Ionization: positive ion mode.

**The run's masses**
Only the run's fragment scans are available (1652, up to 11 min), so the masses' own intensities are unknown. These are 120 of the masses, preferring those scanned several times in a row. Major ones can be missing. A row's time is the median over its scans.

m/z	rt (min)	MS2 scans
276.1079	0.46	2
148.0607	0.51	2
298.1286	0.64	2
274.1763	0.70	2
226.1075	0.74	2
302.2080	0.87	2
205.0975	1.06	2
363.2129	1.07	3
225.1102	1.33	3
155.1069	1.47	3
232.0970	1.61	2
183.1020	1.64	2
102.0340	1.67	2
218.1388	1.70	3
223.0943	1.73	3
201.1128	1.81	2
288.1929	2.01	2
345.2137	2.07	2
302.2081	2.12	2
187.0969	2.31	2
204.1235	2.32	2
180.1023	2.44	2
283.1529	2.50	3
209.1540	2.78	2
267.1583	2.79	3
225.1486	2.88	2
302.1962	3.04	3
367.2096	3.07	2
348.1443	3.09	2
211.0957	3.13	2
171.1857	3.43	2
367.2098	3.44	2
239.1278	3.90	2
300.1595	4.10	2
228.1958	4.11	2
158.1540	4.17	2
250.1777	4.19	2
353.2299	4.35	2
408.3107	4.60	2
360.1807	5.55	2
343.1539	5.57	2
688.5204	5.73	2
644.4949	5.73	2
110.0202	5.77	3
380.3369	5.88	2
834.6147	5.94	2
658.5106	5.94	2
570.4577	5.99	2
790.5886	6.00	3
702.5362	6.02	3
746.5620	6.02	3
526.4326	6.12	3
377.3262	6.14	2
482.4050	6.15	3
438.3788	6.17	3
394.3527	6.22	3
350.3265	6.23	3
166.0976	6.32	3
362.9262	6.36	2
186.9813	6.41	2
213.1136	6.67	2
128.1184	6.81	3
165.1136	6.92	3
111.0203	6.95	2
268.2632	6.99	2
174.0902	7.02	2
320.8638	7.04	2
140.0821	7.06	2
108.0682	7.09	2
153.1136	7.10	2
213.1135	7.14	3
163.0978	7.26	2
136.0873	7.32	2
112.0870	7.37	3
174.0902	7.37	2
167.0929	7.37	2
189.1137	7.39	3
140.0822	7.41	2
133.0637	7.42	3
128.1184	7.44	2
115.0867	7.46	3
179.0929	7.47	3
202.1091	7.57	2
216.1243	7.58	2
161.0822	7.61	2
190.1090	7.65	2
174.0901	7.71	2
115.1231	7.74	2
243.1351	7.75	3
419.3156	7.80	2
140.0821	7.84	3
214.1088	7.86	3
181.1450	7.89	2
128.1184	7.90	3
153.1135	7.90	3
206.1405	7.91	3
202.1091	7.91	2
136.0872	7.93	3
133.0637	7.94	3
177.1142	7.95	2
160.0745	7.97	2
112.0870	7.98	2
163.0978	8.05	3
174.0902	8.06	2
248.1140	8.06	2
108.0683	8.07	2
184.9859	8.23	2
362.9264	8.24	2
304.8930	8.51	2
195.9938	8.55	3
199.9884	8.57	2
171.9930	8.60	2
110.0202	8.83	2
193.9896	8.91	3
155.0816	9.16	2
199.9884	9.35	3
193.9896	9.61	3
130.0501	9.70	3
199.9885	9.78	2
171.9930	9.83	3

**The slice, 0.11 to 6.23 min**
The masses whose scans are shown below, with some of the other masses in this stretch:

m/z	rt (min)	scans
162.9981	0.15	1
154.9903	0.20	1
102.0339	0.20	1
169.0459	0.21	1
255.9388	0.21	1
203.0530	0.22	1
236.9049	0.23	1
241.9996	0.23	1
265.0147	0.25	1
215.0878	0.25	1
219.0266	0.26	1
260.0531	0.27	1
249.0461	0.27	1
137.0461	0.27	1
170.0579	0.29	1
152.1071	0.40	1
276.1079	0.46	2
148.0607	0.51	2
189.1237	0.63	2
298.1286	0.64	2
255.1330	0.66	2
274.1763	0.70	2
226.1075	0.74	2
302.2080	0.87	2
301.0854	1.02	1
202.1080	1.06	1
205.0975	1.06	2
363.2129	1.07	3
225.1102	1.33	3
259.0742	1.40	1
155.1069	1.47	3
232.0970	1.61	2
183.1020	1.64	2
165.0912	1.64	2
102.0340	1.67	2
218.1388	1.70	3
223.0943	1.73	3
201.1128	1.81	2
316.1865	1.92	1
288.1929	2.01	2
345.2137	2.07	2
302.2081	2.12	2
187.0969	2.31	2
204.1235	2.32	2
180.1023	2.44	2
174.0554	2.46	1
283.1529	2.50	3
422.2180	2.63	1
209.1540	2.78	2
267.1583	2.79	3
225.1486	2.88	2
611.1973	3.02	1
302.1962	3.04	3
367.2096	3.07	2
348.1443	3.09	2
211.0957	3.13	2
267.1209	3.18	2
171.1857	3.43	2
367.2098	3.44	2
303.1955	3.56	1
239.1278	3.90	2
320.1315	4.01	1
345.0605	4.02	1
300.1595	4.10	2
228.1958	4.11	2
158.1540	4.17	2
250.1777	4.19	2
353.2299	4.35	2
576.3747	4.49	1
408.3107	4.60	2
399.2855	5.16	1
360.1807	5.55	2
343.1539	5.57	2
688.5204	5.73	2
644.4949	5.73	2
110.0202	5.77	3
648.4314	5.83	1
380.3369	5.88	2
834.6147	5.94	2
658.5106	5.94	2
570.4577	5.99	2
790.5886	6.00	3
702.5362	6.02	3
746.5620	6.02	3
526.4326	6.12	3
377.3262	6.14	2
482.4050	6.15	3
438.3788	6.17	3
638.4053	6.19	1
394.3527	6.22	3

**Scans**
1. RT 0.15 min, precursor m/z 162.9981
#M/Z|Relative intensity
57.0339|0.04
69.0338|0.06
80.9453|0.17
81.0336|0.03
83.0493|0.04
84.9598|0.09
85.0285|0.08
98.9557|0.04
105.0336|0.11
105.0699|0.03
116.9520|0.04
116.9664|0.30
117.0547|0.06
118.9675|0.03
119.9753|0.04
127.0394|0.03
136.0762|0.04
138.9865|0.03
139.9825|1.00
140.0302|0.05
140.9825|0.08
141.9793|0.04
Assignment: Reads as inorganic or metal-containing ion.

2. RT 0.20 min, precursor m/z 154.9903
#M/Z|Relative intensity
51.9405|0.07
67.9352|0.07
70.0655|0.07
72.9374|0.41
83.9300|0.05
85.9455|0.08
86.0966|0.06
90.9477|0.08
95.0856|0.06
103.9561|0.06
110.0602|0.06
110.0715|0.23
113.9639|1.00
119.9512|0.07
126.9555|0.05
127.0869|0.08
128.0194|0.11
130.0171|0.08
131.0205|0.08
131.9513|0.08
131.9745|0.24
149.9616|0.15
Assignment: Reads as inorganic or metal-containing ion.

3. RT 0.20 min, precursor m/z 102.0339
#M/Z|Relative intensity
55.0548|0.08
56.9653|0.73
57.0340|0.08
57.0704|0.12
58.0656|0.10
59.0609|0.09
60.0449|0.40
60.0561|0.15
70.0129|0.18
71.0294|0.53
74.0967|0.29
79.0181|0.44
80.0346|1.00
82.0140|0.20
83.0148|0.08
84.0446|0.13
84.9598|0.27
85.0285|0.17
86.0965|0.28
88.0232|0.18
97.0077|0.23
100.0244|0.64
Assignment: No confident match or formula.

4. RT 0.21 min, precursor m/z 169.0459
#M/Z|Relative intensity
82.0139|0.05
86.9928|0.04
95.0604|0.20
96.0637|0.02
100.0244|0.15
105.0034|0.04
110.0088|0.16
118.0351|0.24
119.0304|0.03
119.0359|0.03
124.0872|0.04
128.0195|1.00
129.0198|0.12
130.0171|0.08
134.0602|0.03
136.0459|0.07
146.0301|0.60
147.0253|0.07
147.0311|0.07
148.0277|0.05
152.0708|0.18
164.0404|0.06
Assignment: Probably not a sample metabolite as such: magnesium adduct ion, MgC5H9N2O3+. A better scan would help confirm this.

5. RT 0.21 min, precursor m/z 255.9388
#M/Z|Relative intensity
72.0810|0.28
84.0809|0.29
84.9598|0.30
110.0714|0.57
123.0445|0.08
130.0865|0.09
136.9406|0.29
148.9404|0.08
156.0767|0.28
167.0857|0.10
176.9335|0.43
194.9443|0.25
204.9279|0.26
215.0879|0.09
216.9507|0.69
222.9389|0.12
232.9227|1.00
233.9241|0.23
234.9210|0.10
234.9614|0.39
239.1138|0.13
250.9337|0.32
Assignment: Reads as inorganic or metal-containing ion.

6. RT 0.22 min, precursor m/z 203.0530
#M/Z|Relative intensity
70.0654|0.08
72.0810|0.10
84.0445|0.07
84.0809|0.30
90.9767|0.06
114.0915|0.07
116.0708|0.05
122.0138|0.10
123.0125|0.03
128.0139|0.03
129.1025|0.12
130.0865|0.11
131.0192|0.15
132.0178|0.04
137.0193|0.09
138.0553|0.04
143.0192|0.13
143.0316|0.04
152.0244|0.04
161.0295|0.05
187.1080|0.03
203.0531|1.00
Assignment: Losses from the precursor: C2H4O2 to 143.0316. By mass alone: 138.0553 C7H8NO2+, 84.0445 C4H6NO+.

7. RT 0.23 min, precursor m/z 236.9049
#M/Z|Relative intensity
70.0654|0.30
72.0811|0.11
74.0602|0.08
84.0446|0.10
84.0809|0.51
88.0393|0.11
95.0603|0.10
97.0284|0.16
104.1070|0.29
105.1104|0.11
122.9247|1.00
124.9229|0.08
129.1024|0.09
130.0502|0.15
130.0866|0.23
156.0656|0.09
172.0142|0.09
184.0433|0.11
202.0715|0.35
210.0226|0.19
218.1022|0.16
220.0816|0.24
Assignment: No annotation.

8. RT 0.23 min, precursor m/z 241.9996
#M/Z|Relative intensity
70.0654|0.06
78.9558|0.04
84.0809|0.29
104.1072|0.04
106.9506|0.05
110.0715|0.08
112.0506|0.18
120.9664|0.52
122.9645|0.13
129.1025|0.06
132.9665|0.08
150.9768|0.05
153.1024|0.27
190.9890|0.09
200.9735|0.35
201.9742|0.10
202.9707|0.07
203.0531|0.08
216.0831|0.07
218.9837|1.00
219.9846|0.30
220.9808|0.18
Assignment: Reads as inorganic or metal-containing ion.

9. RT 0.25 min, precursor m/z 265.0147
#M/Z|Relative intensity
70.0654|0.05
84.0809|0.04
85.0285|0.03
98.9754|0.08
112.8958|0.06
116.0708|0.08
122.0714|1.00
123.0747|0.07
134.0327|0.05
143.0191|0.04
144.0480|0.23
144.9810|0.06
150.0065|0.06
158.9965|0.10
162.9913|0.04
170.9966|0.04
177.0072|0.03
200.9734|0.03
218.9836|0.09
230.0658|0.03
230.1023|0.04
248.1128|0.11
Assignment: Probably not a sample metabolite as such: calcium adduct ion, CaC12H10O3Na+. A better scan would help confirm this.

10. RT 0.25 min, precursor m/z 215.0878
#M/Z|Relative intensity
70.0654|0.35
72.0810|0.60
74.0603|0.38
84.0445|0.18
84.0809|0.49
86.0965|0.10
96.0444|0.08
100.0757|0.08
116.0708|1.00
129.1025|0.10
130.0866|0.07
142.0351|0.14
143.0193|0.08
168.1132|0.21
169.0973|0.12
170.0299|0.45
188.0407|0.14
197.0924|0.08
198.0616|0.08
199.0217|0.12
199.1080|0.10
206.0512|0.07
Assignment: Losses from the precursor: C2H7N to 170.0299. Formula candidates: C5H15N2O7+, score 0.18.

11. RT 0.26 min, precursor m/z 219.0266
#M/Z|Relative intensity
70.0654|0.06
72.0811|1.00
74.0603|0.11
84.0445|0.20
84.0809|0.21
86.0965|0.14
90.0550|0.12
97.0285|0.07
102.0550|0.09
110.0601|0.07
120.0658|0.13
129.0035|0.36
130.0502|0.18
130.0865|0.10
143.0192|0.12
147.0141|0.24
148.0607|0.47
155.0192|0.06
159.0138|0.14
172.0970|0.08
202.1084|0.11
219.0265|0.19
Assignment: By mass alone: 130.0502 C5H8NO3+, 102.0550 C4H8NO2+, 97.0285 C5H5O2+, 90.0550 C3H8NO2+, 84.0445 C4H6NO+, 74.0603 C3H8NO+, 70.0654 C4H8N+.

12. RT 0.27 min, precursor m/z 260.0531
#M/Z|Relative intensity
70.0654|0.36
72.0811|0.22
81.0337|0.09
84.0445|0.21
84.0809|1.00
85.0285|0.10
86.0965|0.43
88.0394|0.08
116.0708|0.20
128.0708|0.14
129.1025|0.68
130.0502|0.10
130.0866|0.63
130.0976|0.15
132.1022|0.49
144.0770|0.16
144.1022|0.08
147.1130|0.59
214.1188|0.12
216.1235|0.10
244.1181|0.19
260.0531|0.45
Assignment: Tentative composition C8H15KNO6+. Another ion of the same compound would help confirm this.
Assigned peaks:
- 70.0654 C4H8N+ (C4H7KO6 lost)
- 72.0811 C4H10N+ (C4H5KO6 lost)
- 81.0337 C5H5O+
- 84.0445 C4H6NO+ (C4H9KO5 lost)
- 84.0809 C5H10N+ (C3H5KO6 lost)
- 85.0285 C4H5O2+ (C4H10KNO4 lost)
- 86.0965 C5H12N+ (C3H3KO6 lost)
- 88.0394 C3H6NO2+ (C5H9KO4 lost)
- 116.0708 C5H10NO2+ (C3H5KO4 lost)
- 128.0708 C6H10NO2+ (C2H5KO4 lost)
- 130.0502 C5H8NO3+ (C3H7KO3 lost)
- 130.0866 C6H12NO2+ (C2H3KO4 lost)
- 132.1022 C6H14NO2+ (C2HKO4 lost)
- 260.0531 C8H15KNO6+ (precursor)

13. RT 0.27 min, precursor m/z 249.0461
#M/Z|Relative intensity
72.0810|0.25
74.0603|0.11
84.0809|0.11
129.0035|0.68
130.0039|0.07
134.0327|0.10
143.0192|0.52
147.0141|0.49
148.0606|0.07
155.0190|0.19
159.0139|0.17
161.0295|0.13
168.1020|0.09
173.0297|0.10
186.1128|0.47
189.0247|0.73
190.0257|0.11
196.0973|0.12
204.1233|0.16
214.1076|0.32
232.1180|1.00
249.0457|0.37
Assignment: Losses from the precursor: C2H4O2 to 189.0247.

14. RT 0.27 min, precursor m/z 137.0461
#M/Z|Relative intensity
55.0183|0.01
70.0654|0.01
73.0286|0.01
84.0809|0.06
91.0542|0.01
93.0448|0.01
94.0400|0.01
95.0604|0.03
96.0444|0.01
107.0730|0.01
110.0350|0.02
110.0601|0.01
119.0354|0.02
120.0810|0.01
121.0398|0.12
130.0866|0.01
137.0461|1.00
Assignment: Ion formula C5H5N4O+; adduct and structure open.

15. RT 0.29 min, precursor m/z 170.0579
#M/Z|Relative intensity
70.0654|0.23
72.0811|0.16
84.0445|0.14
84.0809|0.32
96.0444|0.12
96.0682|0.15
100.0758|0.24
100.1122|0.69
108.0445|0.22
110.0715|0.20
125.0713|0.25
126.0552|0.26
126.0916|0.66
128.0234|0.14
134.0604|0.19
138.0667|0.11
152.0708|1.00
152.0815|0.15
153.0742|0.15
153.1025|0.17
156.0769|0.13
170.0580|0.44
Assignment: Tentative composition C6H13KNO2+. Another ion of the same compound would help confirm this.

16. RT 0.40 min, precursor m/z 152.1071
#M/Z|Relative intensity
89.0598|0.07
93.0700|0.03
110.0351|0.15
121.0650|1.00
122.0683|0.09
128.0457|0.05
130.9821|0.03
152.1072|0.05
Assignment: Ion formula C9H14NO+; adduct and structure open.
Assigned peaks:
- 121.0650 C8H9O+ (CH5N lost)
- 152.1072 C9H14NO+ (precursor)

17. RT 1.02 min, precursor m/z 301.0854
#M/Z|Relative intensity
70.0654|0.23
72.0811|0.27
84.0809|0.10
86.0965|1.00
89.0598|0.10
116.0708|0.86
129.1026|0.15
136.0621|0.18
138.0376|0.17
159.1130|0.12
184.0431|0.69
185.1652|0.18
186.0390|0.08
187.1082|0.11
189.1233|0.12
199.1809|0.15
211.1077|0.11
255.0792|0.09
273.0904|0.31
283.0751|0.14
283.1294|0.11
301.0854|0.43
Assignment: C12H17N2O5S+; most likely C12H16N2O5S as [M+H]+. No structure assigned.
Assigned peaks:
- 70.0654 C4H8N+
- 72.0811 C4H10N+
- 84.0809 C5H10N+
- 86.0965 C5H12N+
- 89.0598 C4H9O2+
- 116.0708 C5H10NO2+ (C7H7NO3S lost)
- 129.1026 C6H13N2O+ (C6H4O4S lost)
- 138.0376 C7H8NS+ (C5H9NO5 lost)
- 184.0431 C8H10NO2S+ (C4H7NO3 lost)
- 186.0390 C7H8NO5+ (C5H9NS lost)
- 187.1082 C8H15N2O3+ (C4H2O2S lost)
- 211.1077 C10H15N2O3+ (C2H2O2S lost)
- 255.0792 C11H15N2O3S+ (CH2O2 lost)
- 273.0904 C11H17N2O4S+ (CO lost)
- 283.0751 C12H15N2O4S+ (H2O lost)
- 301.0854 C12H17N2O5S+ (precursor)

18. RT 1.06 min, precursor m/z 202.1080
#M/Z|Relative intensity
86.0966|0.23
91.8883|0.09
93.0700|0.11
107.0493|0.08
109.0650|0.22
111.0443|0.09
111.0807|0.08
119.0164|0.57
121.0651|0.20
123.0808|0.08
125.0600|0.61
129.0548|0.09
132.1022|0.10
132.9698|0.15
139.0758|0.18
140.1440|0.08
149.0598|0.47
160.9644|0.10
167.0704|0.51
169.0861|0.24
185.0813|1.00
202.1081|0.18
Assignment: Ion formula C9H16NO4+; adduct and structure open.
Assigned peaks:
- 93.0700 C7H9+ (C2H7NO4 lost)
- 107.0493 C7H7O+
- 109.0650 C7H9O+ (C2H7NO3 lost)
- 111.0443 C6H7O2+ (C3H9NO2 lost)
- 111.0807 C7H11O+ (C2H5NO3 lost)
- 121.0651 C8H9O+
- 123.0808 C8H11O+ (CH5NO3 lost)
- 125.0600 C7H9O2+ (C2H7NO2 lost)
- 129.0548 C6H9O3+ (C3H7NO lost)
- 139.0758 C8H11O2+ (CH5NO2 lost)
- 149.0598 C9H9O2+ (2 H2O + NH3 lost)
- 167.0704 C9H11O3+ (H2O + NH3 lost)
- 185.0813 C9H13O4+ (NH3 lost)
- 202.1081 C9H16NO4+ (precursor)

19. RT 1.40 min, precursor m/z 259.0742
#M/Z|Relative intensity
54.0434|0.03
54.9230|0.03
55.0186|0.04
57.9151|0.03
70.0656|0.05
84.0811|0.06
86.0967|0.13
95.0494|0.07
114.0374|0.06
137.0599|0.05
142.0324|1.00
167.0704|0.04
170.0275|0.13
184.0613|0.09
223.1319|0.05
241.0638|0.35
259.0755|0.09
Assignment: C10H15N2O4S+; most likely C10H14N2O4S as [M+H]+. No structure assigned. Likely class: Carboxylic acids and derivatives.
Assigned peaks:
- 70.0656 C4H8N+ (C6H7NO4S lost)
- 84.0811 C5H10N+ (C5H5NO4S lost)
- 86.0967 C5H12N+ (C5H3NO4S lost)
- 95.0494 C6H7O+ (C4H8N2O3S lost)
- 114.0374 C5H8NS+ (C5H7NO4 lost)
- 137.0599 C8H9O2+ (C2H6N2O2S lost)
- 142.0324 C6H8NOS+ (C4H7NO3 lost)
- 167.0704 C9H11O3+ (CH4N2OS lost)
- 170.0275 C7H8NO2S+ (C3H7NO2 lost)
- 184.0613 C8H10NO4+ (C2H5NS lost)
- 241.0638 C10H13N2O3S+ (H2O lost)
- 259.0755 C10H15N2O4S+ (precursor)

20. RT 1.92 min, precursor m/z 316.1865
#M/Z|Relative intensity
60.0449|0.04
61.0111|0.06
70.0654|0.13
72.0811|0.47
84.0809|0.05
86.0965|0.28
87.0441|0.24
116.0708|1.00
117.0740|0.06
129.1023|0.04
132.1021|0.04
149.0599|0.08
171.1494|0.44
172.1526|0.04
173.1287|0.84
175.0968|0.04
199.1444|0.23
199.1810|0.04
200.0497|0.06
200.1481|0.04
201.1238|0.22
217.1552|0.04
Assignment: C14H26N3O5+; most likely C14H25N3O5 as [M+H]+. No structure assigned.
Assigned peaks:
- 60.0449 C2H6NO+
- 70.0654 C4H8N+
- 72.0811 C4H10N+
- 84.0809 C5H10N+
- 86.0965 C5H12N+
- 87.0441 C4H7O2+
- 116.0708 C5H10NO2+
- 129.1023 C6H13N2O+ (C8H13NO4 lost)
- 132.1021 C6H14NO2+ (C8H12N2O3 lost)
- 149.0599 C9H9O2+
- 171.1494 C9H19N2O+ (C5H7NO4 lost)
- 173.1287 C8H17N2O2+ (C6H9NO3 lost)
- 199.1444 C10H19N2O2+ (C4H7NO3 lost)
- 199.1810 C11H23N2O+ (C3H3NO4 lost)
- 201.1238 C9H17N2O3+ (C5H9NO2 lost)

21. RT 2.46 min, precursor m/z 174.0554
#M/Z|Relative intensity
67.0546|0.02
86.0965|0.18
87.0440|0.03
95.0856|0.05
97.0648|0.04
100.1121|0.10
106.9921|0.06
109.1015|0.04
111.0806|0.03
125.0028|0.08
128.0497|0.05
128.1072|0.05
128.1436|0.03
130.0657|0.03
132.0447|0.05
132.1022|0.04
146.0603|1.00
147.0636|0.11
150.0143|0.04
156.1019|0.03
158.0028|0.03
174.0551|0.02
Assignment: C10H8NO2+; most likely C10H7NO2 as [M+H]+. No structure assigned.
Candidates for C10H7NO2 [M+H]+, with the chance of each:
- 0.41 2-quinolinecarboxylic acid, O=C(O)c1ccc2ccccc2n1
- 0.59 none of these
Assigned peaks:
- 128.0497 C9H6N+ (CH2O2 lost)
- 132.0447 C8H6NO+ (C2H2O lost)
- 146.0603 C9H8NO+ (CO lost)
- 174.0551 C10H8NO2+ (precursor)

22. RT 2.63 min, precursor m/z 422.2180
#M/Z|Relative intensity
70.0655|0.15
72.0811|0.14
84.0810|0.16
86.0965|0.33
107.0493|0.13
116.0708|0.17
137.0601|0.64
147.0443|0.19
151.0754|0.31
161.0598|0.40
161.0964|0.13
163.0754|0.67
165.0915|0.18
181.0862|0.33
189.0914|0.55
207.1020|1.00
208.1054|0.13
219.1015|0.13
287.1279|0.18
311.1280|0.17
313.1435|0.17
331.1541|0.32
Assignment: Ion formula C22H32NO7+; adduct and structure open.
Assigned peaks:
- 107.0493 C7H7O+
- 137.0601 C8H9O2+
- 147.0443 C9H7O2+
- 151.0754 C9H11O2+
- 161.0598 C10H9O2+
- 161.0964 C11H13O+
- 163.0754 C10H11O2+
- 165.0915 C10H13O2+
- 181.0862 C10H13O3+
- 189.0914 C12H13O2+
- 207.1020 C12H15O3+
- 219.1015 C13H15O3+
- 287.1279 C17H19O4+ (C5H13NO3 lost)
- 311.1280 C19H19O4+
- 313.1435 C19H21O4+
- 331.1541 C19H23O5+ (C3H9NO2 lost)

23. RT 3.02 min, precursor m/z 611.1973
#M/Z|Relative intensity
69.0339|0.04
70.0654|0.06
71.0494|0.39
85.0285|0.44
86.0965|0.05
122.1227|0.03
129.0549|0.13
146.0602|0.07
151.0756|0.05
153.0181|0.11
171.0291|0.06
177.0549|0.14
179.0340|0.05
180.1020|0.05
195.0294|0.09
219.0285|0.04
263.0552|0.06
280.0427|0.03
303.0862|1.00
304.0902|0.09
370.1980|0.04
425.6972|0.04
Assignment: C28H34O15, [M+H]+: Neohesperidin or an isomer (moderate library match). COc1ccc(C2CC(=O)c3c(O)cc(OC4OC(CO)C(O)C(O)C4OC4OC(C)C(O)C(O)C4O)cc3O2)cc1O The isomer Hesperidin (COc1ccc(C2CC(=O)c3c(O)cc(OC4OC(COC5OC(C)C(O)C(O)C5O)C(O)C(O)C4O)cc3O2)cc1O) fits about as well. Belongs to Phenylpropanoids and polyketides / Flavonoids.
Assigned peaks:
- 69.0339 C4H5O+
- 71.0494 C4H7O+
- 85.0285 C4H5O2+
- 129.0549 C6H9O3+
- 151.0756 C9H11O2+
- 153.0181 C7H5O4+
- 171.0291 C7H7O5+
- 177.0549 C10H9O3+
- 179.0340 C9H7O4+
- 195.0294 C9H7O5+
- 219.0285 C11H7O5+
- 263.0552 C13H11O6+
- 303.0862 C16H15O6+

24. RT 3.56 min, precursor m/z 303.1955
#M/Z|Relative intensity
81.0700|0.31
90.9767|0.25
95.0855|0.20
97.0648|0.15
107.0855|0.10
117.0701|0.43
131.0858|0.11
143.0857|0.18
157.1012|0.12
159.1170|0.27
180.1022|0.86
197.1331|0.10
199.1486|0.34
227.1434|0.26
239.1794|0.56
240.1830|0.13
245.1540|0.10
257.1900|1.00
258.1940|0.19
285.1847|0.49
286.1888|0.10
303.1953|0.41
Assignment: Ion formula C19H27O3+; adduct and structure open.
Assigned peaks:
- 81.0700 C6H9+
- 95.0855 C7H11+
- 97.0648 C6H9O+
- 107.0855 C8H11+ (C11H16O3 lost)
- 117.0701 C9H9+ (C10H18O3 lost)
- 131.0858 C10H11+ (C9H16O3 lost)
- 143.0857 C11H11+ (C8H16O3 lost)
- 157.1012 C12H13+ (C7H14O3 lost)
- 159.1170 C12H15+ (C7H12O3 lost)
- 197.1331 C15H17+ (C4H10O3 lost)
- 199.1486 C15H19+ (C4H8O3 lost)
- 227.1434 C16H19O+ (C3H8O2 lost)
- 239.1794 C18H23+ (CH2O2 + H2O lost)
- 245.1540 C16H21O2+ (C3H6O lost)
- 257.1900 C18H25O+ (CH2O2 lost)
- 285.1847 C19H25O2+ (H2O lost)
- 303.1953 C19H27O3+ (precursor)

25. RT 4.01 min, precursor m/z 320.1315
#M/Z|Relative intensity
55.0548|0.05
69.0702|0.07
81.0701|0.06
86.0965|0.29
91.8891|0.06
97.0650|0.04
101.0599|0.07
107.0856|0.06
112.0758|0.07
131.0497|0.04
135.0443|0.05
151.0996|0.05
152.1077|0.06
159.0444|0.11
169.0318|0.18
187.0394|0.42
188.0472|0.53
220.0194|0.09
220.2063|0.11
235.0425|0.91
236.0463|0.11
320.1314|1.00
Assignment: C17H22NO3S+; most likely C17H21NO3S as [M+H]+. No structure assigned.
Assigned peaks:
- 55.0548 C4H7+
- 69.0702 C5H9+
- 81.0701 C6H9+
- 86.0965 C5H12N+
- 97.0650 C6H9O+
- 101.0599 C5H9O2+
- 107.0856 C8H11+
- 112.0758 C6H10NO+
- 131.0497 C9H7O+ (C8H15NO2S lost)
- 135.0443 C8H7O2+ (C9H15NOS lost)
- 152.1077 C9H14NO+ (C8H8O2S lost)
- 159.0444 C10H7O2+ (C7H15NOS lost)
- 169.0318 C8H9O2S+ (C9H13NO lost)
- 187.0394 C11H7O3+ (C6H15NS lost)
- 188.0472 C11H8O3+•
- 235.0425 C12H11O3S+ (C5H11N lost)
- 320.1314 C17H22NO3S+ (precursor)

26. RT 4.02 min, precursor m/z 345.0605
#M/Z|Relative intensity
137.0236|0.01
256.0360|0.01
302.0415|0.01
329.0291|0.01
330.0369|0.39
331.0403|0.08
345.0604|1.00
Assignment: C17H13O8+; most likely C17H12O8 as [M+H]+. No structure assigned. Likely class: Flavonoids.
Assigned peaks:
- 330.0369 C16H10O8+•
- 345.0604 C17H13O8+ (precursor)

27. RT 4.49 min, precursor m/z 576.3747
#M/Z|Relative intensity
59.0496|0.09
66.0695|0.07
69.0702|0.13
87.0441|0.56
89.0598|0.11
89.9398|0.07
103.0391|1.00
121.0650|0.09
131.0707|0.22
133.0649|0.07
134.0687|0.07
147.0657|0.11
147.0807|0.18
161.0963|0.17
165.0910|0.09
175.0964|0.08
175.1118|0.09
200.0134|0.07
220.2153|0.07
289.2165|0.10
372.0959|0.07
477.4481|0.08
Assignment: C29H54NO10+; most likely C29H50O10 as [M+NH4]+. No structure assigned.
Assigned peaks:
- 59.0496 C3H7O+
- 69.0702 C5H9+
- 87.0441 C4H7O2+
- 89.0598 C4H9O2+
- 103.0391 C4H7O3+
- 121.0650 C8H9O+
- 131.0707 C6H11O3+
- 133.0649 C9H9O+
- 147.0657 C6H11O4+
- 147.0807 C10H11O+
- 161.0963 C11H13O+
- 165.0910 C10H13O2+
- 175.0964 C8H15O4+
- 175.1118 C12H15O+
- 289.2165 C19H29O2+

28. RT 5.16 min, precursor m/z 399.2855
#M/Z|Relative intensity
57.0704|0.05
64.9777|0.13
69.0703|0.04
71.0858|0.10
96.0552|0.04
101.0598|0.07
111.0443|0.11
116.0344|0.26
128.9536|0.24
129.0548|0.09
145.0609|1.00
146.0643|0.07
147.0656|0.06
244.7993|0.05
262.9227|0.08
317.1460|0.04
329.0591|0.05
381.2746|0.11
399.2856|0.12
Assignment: Tentative composition C21H39N2O5+. Another ion of the same compound would help confirm this.
Assigned peaks:
- 57.0704 C4H9+
- 69.0703 C5H9+
- 71.0858 C5H11+
- 101.0598 C5H9O2+
- 111.0443 C6H7O2+
- 116.0344 C4H6NO3+
- 129.0548 C6H9O3+
- 145.0609 C5H9N2O3+
- 381.2746 C21H37N2O4+ (H2O lost)
- 399.2856 C21H39N2O5+ (precursor)

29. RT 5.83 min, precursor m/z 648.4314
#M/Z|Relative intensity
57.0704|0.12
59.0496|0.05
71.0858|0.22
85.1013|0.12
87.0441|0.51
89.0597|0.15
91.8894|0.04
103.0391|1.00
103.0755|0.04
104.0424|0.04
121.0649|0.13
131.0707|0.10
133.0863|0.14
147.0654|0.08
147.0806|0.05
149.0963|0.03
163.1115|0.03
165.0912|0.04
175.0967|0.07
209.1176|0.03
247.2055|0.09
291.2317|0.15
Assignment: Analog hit: Nonoxynol-9 | CCCCCCCCCc1ccc(OCCOCCOCCOCCOCCOCCOCCOCCOCCO)cc1 | [M+NH4]+ | delta +13.9793 | +O -H2. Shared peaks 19, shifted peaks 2. That gives C33H58O11 ([M+NH4]+). The formula is firmer than the structure.
Assigned peaks:
- 57.0704 C4H9+
- 71.0858 C5H11+
- 85.1013 C6H13+
- 87.0441 C4H7O2+
- 89.0597 C4H9O2+
- 103.0391 C4H7O3+
- 121.0649 C8H9O+
- 131.0707 C6H11O3+
- 133.0863 C6H13O3+
- 147.0654 C6H11O4+
- 147.0806 C10H11O+
- 149.0963 C10H13O+
- 163.1115 C11H15O+
- 165.0912 C10H13O2+
- 175.0967 C8H15O4+
- 209.1176 C12H17O3+
- 247.2055 C17H27O+
- 291.2317 C19H31O2+

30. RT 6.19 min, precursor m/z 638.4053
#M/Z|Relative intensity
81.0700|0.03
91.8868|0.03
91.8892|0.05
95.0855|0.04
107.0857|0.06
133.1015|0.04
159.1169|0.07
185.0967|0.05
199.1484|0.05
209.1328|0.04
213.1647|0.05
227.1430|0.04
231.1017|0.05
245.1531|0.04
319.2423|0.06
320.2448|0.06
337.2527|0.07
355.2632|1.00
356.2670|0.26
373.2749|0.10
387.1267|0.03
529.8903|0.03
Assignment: C38H56NO7+; most likely C38H52O7 as [M+NH4]+. No structure assigned.
Candidates for C38H52O7 [M+NH4]+, with the chance of each:
- 0.19 COc1ccc2cc(C(C)C(=O)OC3CCC4(C)C(C3)CC(O)C3C4CC(O)C4(C)C(C(C)CCC(=O)O)CCC34)ccc2c1 (in silico)
- 0.81 none of these
Assigned peaks:
- 107.0857 C8H11+
- 159.1169 C12H15+
- 185.0967 C13H13O+
- 199.1484 C15H19+
- 213.1647 C16H21+
- 231.1017 C14H15O3+
- 245.1531 C16H21O2+
- 319.2423 C24H31+
- 337.2527 C24H33O+
- 355.2632 C24H35O2+
- 373.2749 C24H37O3+

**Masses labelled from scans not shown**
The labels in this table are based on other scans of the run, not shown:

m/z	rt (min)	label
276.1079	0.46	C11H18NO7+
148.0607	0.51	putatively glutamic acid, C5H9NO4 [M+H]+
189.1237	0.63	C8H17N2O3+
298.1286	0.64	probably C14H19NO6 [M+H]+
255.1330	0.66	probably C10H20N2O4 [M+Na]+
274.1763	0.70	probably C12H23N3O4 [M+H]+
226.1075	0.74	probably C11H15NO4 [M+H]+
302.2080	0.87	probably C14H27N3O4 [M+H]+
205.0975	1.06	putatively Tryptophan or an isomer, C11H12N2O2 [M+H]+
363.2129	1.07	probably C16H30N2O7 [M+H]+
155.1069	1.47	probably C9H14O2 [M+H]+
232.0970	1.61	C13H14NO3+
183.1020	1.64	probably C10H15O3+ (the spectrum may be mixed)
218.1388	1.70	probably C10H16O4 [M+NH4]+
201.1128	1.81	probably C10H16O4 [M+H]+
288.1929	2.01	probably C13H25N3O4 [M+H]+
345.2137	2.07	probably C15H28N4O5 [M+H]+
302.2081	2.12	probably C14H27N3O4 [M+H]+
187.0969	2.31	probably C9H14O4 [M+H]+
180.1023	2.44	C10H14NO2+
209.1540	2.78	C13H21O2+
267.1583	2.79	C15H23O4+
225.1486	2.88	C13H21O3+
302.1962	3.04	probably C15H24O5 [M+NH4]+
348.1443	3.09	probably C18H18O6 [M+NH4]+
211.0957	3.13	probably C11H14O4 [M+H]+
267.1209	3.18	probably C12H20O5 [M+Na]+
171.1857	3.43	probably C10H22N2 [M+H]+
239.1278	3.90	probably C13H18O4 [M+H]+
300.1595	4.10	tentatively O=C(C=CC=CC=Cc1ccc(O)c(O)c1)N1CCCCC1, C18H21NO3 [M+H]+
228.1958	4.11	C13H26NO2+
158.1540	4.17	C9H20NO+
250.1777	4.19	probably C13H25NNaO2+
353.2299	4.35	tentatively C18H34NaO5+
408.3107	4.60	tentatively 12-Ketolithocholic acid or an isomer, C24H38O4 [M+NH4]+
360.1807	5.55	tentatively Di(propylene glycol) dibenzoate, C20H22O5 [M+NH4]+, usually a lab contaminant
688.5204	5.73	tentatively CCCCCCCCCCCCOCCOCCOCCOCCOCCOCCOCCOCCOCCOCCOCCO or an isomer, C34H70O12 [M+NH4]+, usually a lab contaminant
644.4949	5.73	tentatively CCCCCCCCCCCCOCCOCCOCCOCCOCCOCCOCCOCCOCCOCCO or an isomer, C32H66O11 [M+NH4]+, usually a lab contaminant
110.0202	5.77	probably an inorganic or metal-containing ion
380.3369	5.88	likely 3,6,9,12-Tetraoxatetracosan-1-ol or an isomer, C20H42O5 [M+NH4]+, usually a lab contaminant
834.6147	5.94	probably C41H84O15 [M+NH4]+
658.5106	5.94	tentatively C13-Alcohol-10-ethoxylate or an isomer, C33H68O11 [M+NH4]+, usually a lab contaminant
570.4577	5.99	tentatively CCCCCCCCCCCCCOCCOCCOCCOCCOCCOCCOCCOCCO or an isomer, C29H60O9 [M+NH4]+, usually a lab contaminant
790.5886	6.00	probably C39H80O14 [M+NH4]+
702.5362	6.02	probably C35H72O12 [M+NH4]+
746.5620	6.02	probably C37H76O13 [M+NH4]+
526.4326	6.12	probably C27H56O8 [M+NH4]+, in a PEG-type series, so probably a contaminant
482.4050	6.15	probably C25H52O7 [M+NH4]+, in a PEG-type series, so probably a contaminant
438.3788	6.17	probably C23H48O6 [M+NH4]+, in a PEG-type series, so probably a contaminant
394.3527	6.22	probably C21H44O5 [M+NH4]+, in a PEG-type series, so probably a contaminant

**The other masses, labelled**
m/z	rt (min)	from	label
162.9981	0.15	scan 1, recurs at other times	probably an inorganic or metal-containing ion (perhaps background, or a peak's tail)
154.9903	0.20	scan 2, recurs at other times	probably an inorganic or metal-containing ion (perhaps background, or a peak's tail)
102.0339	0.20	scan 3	unknown
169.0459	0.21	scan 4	probably a magnesium adduct ion
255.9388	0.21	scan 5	probably an inorganic or metal-containing ion
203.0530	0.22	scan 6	unknown
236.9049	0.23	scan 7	unknown
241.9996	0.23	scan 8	probably an inorganic or metal-containing ion
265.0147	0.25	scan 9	probably a calcium adduct ion
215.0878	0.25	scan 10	unknown
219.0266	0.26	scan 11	unknown
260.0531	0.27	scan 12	tentatively C8H15KNO6+
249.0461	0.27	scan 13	unknown
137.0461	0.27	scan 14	probably C5H5N4O+
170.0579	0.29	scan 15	tentatively C6H13KNO2+
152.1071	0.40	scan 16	C9H14NO+
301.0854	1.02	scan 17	probably C12H16N2O5S [M+H]+
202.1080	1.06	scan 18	C9H16NO4+
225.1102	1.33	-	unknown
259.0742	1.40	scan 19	probably C10H14N2O4S [M+H]+
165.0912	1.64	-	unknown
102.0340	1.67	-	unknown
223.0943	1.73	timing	probably [M+Na]+ of the molecule that gives 201.1128 (C10H16O4)
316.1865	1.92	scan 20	probably C14H25N3O5 [M+H]+
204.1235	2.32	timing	probably [M+NH4]+ of the molecule that gives 187.0969 (C9H14O4)
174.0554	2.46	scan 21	probably C10H7NO2 [M+H]+
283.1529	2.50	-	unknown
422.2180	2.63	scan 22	C22H32NO7+
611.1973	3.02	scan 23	tentatively Neohesperidin or an isomer, C28H34O15 [M+H]+
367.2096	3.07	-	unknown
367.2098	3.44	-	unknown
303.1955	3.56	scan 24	C19H27O3+
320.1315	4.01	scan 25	probably C17H21NO3S [M+H]+
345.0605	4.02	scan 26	probably C17H12O8 [M+H]+
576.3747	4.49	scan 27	probably C29H50O10 [M+NH4]+
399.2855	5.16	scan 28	tentatively C21H39N2O5+
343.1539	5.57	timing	probably [M+H]+ of the molecule that gives 360.1807 (tentatively Di(propylene glycol) dibenzoate), usually a lab contaminant
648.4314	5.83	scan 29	probably C33H58O11 [M+NH4]+
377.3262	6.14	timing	probably [M+H]+ of the molecule that gives 394.3527 (C21H44O5), in a PEG-type series, so probably a contaminant
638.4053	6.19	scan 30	probably C38H52O7 [M+NH4]+

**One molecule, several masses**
- At 1.81 min, 2 masses probably come from one molecule, C10H16O4: 201.1128 [M+H]+ and 223.0943 [M+Na]+.
- At 2.31 min, 2 masses probably come from one molecule, C9H14O4: 187.0969 [M+H]+ and 204.1235 [M+NH4]+.
- At 5.55 min, 2 masses probably come from one molecule, tentatively Di(propylene glycol) dibenzoate (C20H22O5), usually a lab contaminant: 360.1807 [M+NH4]+ and 343.1539 [M+H]+.
- At 6.22 min, 2 masses probably come from one molecule, C21H44O5, in a PEG-type series, so probably a contaminant: 394.3527 [M+NH4]+ and 377.3262 [M+H]+.